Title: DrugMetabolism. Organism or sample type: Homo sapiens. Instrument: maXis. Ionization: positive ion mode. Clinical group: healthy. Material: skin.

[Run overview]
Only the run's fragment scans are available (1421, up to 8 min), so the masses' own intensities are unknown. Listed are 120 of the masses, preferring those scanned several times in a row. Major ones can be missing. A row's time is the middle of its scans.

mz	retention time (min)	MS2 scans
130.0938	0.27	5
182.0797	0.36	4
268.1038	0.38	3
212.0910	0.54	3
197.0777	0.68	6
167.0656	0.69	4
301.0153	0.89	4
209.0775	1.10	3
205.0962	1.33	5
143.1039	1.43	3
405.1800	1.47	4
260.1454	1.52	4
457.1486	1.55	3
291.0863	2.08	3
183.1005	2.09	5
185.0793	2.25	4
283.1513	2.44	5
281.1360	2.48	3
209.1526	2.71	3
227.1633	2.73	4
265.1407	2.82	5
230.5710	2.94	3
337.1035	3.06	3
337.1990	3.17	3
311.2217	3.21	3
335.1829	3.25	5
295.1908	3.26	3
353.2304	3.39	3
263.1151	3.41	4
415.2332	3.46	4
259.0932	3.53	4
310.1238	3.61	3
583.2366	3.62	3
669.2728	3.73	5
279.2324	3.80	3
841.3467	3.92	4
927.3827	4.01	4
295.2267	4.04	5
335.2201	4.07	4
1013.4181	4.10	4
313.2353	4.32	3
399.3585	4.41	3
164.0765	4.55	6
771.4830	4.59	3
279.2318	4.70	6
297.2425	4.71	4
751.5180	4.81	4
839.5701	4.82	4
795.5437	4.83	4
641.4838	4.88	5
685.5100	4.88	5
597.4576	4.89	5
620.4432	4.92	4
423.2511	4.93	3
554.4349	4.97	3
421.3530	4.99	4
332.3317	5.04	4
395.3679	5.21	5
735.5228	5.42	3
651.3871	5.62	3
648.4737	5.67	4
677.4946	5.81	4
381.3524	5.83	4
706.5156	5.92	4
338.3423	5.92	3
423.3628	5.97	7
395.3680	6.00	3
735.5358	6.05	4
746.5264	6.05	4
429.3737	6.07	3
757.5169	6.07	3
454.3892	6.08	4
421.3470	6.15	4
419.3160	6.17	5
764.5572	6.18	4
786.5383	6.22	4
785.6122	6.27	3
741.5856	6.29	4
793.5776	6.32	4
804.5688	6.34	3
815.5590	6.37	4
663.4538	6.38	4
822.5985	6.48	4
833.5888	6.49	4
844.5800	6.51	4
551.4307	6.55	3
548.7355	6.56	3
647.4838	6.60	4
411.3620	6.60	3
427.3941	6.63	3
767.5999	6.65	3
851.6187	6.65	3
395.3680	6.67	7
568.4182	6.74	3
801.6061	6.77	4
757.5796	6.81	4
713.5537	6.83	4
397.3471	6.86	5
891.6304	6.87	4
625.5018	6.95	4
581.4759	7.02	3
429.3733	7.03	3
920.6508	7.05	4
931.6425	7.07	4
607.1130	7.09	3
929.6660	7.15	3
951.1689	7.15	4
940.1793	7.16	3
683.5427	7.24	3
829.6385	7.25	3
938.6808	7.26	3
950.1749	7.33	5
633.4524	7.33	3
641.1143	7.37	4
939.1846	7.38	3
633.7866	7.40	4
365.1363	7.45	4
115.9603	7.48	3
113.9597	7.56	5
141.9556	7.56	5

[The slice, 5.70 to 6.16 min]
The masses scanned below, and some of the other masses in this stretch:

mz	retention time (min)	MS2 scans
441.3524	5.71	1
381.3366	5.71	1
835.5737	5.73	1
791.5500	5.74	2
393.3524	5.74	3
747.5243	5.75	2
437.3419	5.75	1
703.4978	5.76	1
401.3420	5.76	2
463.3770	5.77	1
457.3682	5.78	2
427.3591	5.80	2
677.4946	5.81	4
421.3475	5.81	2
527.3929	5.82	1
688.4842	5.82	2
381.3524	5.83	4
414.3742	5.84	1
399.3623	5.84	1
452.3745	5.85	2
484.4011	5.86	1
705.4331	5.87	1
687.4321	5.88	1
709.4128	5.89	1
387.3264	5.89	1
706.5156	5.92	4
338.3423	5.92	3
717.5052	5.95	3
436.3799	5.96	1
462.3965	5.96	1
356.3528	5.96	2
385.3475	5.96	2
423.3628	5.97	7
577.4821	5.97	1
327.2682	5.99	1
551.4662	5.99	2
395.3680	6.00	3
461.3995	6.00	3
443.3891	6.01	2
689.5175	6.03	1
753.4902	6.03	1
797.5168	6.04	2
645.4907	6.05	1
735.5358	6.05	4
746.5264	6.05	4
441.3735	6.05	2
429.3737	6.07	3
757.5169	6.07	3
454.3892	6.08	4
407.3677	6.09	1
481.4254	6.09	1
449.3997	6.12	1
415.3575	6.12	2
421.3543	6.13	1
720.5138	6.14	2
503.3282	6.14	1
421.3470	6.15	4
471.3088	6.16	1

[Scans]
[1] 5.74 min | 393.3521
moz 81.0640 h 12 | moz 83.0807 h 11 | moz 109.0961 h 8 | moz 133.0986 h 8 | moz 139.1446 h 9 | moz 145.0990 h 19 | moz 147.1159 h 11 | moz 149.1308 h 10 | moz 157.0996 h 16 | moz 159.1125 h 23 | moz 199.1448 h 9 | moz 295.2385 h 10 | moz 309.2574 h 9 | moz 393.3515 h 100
Ion formula C29H45+; adduct and structure open. A better scan would help confirm this.

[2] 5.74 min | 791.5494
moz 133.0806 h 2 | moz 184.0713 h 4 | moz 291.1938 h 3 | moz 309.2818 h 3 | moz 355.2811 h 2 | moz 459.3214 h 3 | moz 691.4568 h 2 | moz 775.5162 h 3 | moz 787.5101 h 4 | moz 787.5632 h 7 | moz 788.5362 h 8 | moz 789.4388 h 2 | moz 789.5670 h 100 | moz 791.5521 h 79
Tentative composition C44H81NaO8P+. This ion alone may not settle the call.

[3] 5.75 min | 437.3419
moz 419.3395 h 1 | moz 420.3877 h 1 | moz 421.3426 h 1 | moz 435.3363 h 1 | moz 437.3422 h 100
Tentative composition C30H45O2+.

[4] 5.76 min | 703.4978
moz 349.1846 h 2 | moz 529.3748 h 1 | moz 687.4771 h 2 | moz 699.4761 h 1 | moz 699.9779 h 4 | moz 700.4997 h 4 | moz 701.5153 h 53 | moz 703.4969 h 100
Ion formula C36H72NaO11+; adduct and structure open. This ion alone may not settle the call.

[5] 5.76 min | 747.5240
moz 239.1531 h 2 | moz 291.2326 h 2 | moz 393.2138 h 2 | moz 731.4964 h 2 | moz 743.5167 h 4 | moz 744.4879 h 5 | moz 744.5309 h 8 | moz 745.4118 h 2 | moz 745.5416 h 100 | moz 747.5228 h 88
Tentative composition C38H76NaO12+. This ion alone may not settle the call.

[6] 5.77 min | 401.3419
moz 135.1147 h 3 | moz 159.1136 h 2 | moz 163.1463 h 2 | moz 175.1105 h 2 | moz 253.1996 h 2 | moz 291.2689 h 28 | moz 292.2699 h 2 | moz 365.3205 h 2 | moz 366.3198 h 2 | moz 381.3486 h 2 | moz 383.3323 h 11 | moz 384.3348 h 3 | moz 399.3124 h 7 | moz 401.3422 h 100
Ion formula C27H45O2+; adduct and structure open.
Candidates for C27H44O2 [M+H]+, with the chance of each:
- alfacalcidol, C=C1C(=CC=C2CCCC3(C)C2CCC3C(C)CCCC(C)C)CC(O)CC1O: 0.25
- 20S-hydroxycholecalciferol, C=C1CCC(O)CC1=CC=C1CCCC2(C)C1CCC2C(C)(O)CCCC(C)C: 0.09
- C=C1C(=CC=C2CCCC3(C)C2CCC3C(C)CCCC(C)(C)O)CCCC1O: 0.05
- not listed: 0.61
Annotated peaks:
- 135.1147 C10H15+
- 163.1463 C12H19+
- 175.1105 C12H15O+
- 291.2689 C20H35O+
- 365.3205 C27H41+
- 383.3323 C27H43O+
- 401.3422 C27H45O2+ (precursor)

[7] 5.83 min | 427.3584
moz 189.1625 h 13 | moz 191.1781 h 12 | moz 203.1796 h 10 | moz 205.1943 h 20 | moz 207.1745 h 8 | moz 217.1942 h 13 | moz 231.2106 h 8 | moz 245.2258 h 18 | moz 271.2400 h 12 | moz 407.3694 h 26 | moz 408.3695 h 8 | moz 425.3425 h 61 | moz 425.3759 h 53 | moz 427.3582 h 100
Tentative composition C29H47O2+.

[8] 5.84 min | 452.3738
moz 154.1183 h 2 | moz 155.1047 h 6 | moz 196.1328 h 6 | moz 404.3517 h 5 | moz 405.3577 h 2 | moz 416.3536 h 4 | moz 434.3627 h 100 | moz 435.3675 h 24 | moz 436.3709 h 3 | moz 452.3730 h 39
Ion formula C27H50NO4+; adduct and structure open.
Annotated peaks:
- 155.1047 C9H15O2+
- 196.1328 C11H18NO2+
- 404.3517 C26H46NO2+
- 434.3627 C27H48NO3+
- 452.3730 C27H50NO4+ (precursor)

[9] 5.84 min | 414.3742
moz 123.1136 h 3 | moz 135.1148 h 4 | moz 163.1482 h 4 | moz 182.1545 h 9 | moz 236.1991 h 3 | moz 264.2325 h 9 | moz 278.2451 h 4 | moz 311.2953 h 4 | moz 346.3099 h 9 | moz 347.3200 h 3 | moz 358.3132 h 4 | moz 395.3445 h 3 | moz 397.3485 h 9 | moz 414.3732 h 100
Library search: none. Ranked ion formulas (unconfirmed): C28H48NO+, score 0.77. Top candidate: [M+H]+ of C28H47NO. Under C28H48NO+: fragments: 397.3485 C28H45O+, 346.3099 C23H40NO+, 278.2451 C18H32NO+, 264.2325 C17H30NO+, 236.1991 C15H26NO+, 182.1545 C11H20NO+, 163.1482 C12H19+, 135.1148 C10H15+. Mass differences fit NH3 to 397.3485, C4H8 to 358.3132, C5H8 to 346.3099.

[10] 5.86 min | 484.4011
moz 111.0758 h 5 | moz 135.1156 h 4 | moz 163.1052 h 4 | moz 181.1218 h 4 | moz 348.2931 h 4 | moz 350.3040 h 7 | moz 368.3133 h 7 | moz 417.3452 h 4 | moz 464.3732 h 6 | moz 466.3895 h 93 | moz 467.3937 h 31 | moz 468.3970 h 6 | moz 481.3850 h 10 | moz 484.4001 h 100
Tentative composition C28H54NO5+.
Annotated peaks:
- 135.1156 C10H15+
- 181.1218 C11H17O2+
- 350.3040 C22H40NO2+
- 368.3133 C22H42NO3+
- 466.3895 C28H52NO4+
- 484.4001 C28H54NO5+ (precursor)

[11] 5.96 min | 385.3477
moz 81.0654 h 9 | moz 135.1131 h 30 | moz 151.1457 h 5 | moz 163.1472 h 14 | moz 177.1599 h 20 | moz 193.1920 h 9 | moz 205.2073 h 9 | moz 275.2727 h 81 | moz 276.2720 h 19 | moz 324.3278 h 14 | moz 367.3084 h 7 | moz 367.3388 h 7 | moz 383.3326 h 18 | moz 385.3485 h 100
Tentative composition C27H45O+.

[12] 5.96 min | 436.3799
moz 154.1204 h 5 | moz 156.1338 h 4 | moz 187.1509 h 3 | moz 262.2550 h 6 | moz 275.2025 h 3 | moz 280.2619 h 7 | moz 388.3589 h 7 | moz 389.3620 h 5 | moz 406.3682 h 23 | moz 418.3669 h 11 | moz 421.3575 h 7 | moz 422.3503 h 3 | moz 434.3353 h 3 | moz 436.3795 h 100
Tentative composition C27H50NO3+.
Annotated peaks:
- 154.1204 C9H16NO+
- 280.2619 C18H34NO+
- 388.3589 C26H46NO+
- 406.3682 C26H48NO2+
- 418.3669 C27H48NO2+
- 436.3795 C27H50NO3+ (precursor)

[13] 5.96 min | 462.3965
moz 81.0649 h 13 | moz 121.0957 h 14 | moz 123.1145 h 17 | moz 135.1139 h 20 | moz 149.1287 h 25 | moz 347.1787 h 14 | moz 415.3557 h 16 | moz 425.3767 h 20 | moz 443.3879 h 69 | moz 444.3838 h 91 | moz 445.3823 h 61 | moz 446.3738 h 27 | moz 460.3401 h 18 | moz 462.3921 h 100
Tentative composition C29H52NO3+. Some main peaks are unassigned, so the spectrum may be mixed.

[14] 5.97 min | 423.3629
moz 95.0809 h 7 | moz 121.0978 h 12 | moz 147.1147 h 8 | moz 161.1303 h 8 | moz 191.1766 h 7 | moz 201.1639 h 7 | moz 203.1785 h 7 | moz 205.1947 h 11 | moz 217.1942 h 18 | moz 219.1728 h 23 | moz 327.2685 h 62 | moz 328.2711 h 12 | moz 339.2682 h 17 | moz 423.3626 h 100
Likely formula C30H46O ([M+H]+, ion C30H47O+).
Annotated peaks:
- 147.1147 C11H15+
- 161.1303 C12H17+
- 191.1766 C14H23+
- 201.1639 C15H21+
- 203.1785 C15H23+
- 205.1947 C15H25+
- 217.1942 C16H25+
- 219.1728 C15H23O+
- 327.2685 C23H35O+
- 339.2682 C24H35O+
- 423.3626 C30H47O+ (precursor)

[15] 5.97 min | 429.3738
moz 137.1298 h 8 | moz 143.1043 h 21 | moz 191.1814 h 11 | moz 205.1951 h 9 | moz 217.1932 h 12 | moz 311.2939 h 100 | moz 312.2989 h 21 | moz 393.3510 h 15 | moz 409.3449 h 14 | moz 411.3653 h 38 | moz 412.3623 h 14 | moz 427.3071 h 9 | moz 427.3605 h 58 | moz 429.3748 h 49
Tentative composition C29H49O2+.

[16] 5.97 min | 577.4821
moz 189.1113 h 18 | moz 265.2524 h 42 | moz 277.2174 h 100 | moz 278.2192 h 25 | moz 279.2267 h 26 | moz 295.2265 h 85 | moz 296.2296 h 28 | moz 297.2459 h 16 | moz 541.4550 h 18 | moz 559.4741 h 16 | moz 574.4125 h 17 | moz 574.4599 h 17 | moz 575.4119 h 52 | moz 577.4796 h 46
Ion formula C36H65O5+; adduct and structure open.
Annotated peaks:
- 189.1113 C9H17O4+
- 265.2524 C18H33O+
- 277.2174 C18H29O2+
- 295.2265 C18H31O3+
- 541.4550 C36H61O3+
- 559.4741 C36H63O4+
- 577.4796 C36H65O5+ (precursor)

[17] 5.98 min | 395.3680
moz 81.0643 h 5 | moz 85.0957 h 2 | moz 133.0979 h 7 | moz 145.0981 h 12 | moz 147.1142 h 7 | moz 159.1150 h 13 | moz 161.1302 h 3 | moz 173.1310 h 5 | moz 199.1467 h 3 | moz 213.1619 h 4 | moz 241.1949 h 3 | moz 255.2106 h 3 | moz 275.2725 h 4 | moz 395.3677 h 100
Tentative composition C29H47+. Class: Steroids and steroid derivatives.
Candidates, with the chance of each:
- Ikshusterol, CCC(CCC(C)C1CCC2C3C(O)C=C4CC(O)CCC4(C)C3CCC12C)C(C)C as [M+H-2H2O]+: 0.19
- Stigmast-4-ene-3,6-diol, CCC(CCC(C)C1CCC2C3CC(O)C4=CC(O)CCC4(C)C3CCC12C)C(C)C as [M+H-2H2O]+: 0.04
- CCC(CCC(C)C1CCC2C3C=CC4=CC=CCC4(C)C3CCC12C)C(C)C as [M+H]+: 0.04
- not listed: 0.73
Annotated peaks:
- 159.1150 C12H15+
- 161.1302 C12H17+
- 173.1310 C13H17+
- 199.1467 C15H19+
- 213.1619 C16H21+
- 241.1949 C18H25+
- 255.2106 C19H27+
- 275.2725 C20H35+
- 395.3677 C29H47+ (precursor)

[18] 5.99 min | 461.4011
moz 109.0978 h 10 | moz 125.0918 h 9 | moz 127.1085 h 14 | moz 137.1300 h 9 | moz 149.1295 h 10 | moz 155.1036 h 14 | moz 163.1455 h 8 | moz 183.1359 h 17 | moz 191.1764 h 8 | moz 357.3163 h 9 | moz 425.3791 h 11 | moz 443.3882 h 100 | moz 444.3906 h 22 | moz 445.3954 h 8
Likely formula C30H52O3 ([M+H]+, ion C30H53O3+).
Annotated peaks:
- 183.1359 C11H19O2+
- 357.3163 C25H41O+
- 425.3791 C30H49O+
- 443.3882 C30H51O2+

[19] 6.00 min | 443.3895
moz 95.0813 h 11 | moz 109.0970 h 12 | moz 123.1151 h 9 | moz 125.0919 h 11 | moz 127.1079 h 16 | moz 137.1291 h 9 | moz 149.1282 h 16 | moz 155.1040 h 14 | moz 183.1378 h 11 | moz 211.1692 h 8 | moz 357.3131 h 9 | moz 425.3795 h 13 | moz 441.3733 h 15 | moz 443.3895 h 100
Comes out with scan 18, and together they fit one molecule, C30H52O3, as [M+H]+ there and [M+H-H2O]+ here. That would make the ion C30H51O2+.

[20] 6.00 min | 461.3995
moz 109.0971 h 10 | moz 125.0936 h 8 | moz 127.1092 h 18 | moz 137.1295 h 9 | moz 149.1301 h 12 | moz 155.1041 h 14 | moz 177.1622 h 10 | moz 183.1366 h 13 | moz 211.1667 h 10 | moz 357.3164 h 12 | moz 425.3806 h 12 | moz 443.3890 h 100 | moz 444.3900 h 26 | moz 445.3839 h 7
Likely formula C30H52O3 ([M+H]+, ion C30H53O3+).
Annotated peaks:
- 149.1301 C11H17+
- 177.1622 C13H21+
- 183.1366 C11H19O2+
- 211.1667 C13H23O2+
- 357.3164 C25H41O+
- 443.3890 C30H51O2+

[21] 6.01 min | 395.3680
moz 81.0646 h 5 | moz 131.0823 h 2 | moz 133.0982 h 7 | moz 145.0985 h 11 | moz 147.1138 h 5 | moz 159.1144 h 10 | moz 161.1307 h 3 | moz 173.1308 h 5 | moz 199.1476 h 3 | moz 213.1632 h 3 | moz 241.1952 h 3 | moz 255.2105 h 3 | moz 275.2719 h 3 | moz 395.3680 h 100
Tentative composition C29H47+.

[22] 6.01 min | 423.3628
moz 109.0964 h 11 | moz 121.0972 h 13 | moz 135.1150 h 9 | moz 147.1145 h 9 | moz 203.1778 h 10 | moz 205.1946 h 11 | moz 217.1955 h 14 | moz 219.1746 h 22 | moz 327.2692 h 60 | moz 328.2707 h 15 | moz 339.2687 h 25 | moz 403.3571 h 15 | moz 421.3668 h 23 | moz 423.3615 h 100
Likely formula C30H46O ([M+H]+, ion C30H47O+).
Annotated peaks:
- 135.1150 C10H15+
- 147.1145 C11H15+
- 203.1778 C15H23+
- 205.1946 C15H25+
- 217.1955 C16H25+
- 219.1746 C15H23O+
- 327.2692 C23H35O+
- 339.2687 C24H35O+
- 423.3615 C30H47O+ (precursor)

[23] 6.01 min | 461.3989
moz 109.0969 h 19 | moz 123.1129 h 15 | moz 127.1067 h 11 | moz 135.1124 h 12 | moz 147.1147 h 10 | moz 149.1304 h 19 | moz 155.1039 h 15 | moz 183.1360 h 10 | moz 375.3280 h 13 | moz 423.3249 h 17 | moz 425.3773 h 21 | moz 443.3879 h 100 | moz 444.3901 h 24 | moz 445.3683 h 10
Likely formula C30H52O3 ([M+H]+, ion C30H53O3+).
Annotated peaks:
- 147.1147 C11H15+
- 149.1304 C11H17+
- 183.1360 C11H19O2+
- 375.3280 C25H43O2+
- 425.3773 C30H49O+
- 443.3879 C30H51O2+
- 445.3683 C29H49O3+

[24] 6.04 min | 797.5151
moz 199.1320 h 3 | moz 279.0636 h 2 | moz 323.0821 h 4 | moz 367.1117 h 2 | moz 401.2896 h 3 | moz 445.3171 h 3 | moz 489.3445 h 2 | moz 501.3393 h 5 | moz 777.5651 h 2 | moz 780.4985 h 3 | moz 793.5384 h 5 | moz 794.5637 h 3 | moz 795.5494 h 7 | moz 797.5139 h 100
Tentative composition C45H75NaO8P+. This ion alone may not settle the call.

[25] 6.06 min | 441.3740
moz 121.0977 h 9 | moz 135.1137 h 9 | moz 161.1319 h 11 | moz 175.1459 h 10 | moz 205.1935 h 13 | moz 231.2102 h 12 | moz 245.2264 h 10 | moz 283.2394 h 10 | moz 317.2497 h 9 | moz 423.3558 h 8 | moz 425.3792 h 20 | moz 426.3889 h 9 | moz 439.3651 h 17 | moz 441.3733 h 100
Ion formula C30H49O2+; adduct and structure open.

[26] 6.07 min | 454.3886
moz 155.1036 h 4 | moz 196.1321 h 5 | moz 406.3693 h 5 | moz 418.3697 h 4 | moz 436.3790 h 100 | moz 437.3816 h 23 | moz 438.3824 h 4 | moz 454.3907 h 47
Ion formula C27H52NO4+; adduct and structure open.
Annotated peaks:
- 196.1321 C11H18NO2+
- 406.3693 C26H48NO2+
- 436.3790 C27H50NO3+
- 454.3907 C27H52NO4+ (precursor)

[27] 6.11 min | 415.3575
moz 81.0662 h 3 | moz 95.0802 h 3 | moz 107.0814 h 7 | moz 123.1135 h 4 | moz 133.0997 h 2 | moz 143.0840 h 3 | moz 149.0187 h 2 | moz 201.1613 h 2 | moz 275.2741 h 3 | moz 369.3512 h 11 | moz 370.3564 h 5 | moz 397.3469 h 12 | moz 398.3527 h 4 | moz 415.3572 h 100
Likely formula C28H46O2 ([M+H]+, ion C28H47O2+).
Candidates for C28H46O2 [M+H]+, with the chance of each:
- C=C1C(=CC=C2CCCC3(C)C2CCC3C(C)CCC(C)C(C)C)CC(O)CC1O: 0.21
- CC(C)C(C)CCC(C)C1CCC2C3C(C=O)=C4CC(O)CCC4(C)C3CCC12C: 0.11
- CC(C)C(C)CCC(C)C1CCC2=C3CCC4C(=O)C(O)CCC4(C)C3CCC21C: 0.06
- Cholesterol Formate, CC(C)CCCC(C)C1CCC2C3CC=C4CC(OC=O)CCC4(C)C3CCC12C: 0.06
- C=C1C(O)CC(=CC=C2CCCC3(C)C2CCC3C(C)CCC(C)C(C)C)CC1O: 0.05
- not listed: 0.51
Annotated peaks:
- 133.0997 C10H13+
- 143.0840 C11H11+
- 201.1613 C15H21+
- 275.2741 C20H35+
- 369.3512 C27H45+
- 397.3469 C28H45O+
- 415.3572 C28H47O2+ (precursor)

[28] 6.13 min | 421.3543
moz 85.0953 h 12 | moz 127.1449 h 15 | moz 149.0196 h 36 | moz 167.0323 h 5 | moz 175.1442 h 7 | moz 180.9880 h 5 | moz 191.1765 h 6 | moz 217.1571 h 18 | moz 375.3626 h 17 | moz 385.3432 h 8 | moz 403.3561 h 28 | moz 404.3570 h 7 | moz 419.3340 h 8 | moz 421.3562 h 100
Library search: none. Formula: undetermined.

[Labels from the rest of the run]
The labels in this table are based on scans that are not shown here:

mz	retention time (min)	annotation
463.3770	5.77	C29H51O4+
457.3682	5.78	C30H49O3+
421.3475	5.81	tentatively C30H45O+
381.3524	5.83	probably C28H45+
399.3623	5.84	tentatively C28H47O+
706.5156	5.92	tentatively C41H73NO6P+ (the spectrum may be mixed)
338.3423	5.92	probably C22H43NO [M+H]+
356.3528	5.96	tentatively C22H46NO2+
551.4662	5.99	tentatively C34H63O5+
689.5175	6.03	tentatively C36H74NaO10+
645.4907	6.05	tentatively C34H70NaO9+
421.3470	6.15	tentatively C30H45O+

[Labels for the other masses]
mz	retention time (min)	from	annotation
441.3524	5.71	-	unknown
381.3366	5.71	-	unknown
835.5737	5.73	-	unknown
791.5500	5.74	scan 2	tentatively C44H81NaO8P+
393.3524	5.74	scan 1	probably C29H45+
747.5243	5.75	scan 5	tentatively C38H76NaO12+
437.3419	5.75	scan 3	tentatively C30H45O2+
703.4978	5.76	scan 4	probably C36H72NaO11+
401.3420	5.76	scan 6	C27H45O2+
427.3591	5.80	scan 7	tentatively C29H47O2+
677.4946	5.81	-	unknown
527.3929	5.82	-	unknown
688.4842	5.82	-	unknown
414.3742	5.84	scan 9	unknown
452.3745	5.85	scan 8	C27H50NO4+
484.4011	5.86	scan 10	tentatively C28H54NO5+
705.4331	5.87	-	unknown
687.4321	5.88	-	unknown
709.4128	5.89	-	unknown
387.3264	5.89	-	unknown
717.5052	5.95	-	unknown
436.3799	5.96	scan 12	tentatively C27H50NO3+
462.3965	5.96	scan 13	tentatively C29H52NO3+ (the spectrum may be mixed)
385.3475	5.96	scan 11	tentatively C27H45O+
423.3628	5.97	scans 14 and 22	probably C30H46O [M+H]+
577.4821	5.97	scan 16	C36H65O5+
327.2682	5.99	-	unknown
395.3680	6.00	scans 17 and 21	tentatively C29H47+
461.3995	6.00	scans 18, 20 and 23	probably C30H52O3 [M+H]+
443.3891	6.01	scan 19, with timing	probably [M+H-H2O]+ of the molecule that gives 461.3995 (C30H52O3)
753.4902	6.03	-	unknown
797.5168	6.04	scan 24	tentatively C45H75NaO8P+
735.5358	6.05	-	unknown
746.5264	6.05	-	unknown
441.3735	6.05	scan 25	probably C30H49O2+
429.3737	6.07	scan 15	tentatively C29H49O2+
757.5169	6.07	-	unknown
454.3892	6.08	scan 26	C27H52NO4+
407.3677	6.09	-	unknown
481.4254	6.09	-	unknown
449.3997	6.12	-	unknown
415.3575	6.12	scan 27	probably C28H46O2 [M+H]+
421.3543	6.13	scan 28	unknown
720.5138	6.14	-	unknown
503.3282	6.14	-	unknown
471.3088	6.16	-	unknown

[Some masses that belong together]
- At 6.00 min, 2 masses probably come from one molecule, C30H52O3: 461.3995 [M+H]+ and 443.3891 [M+H-H2O]+.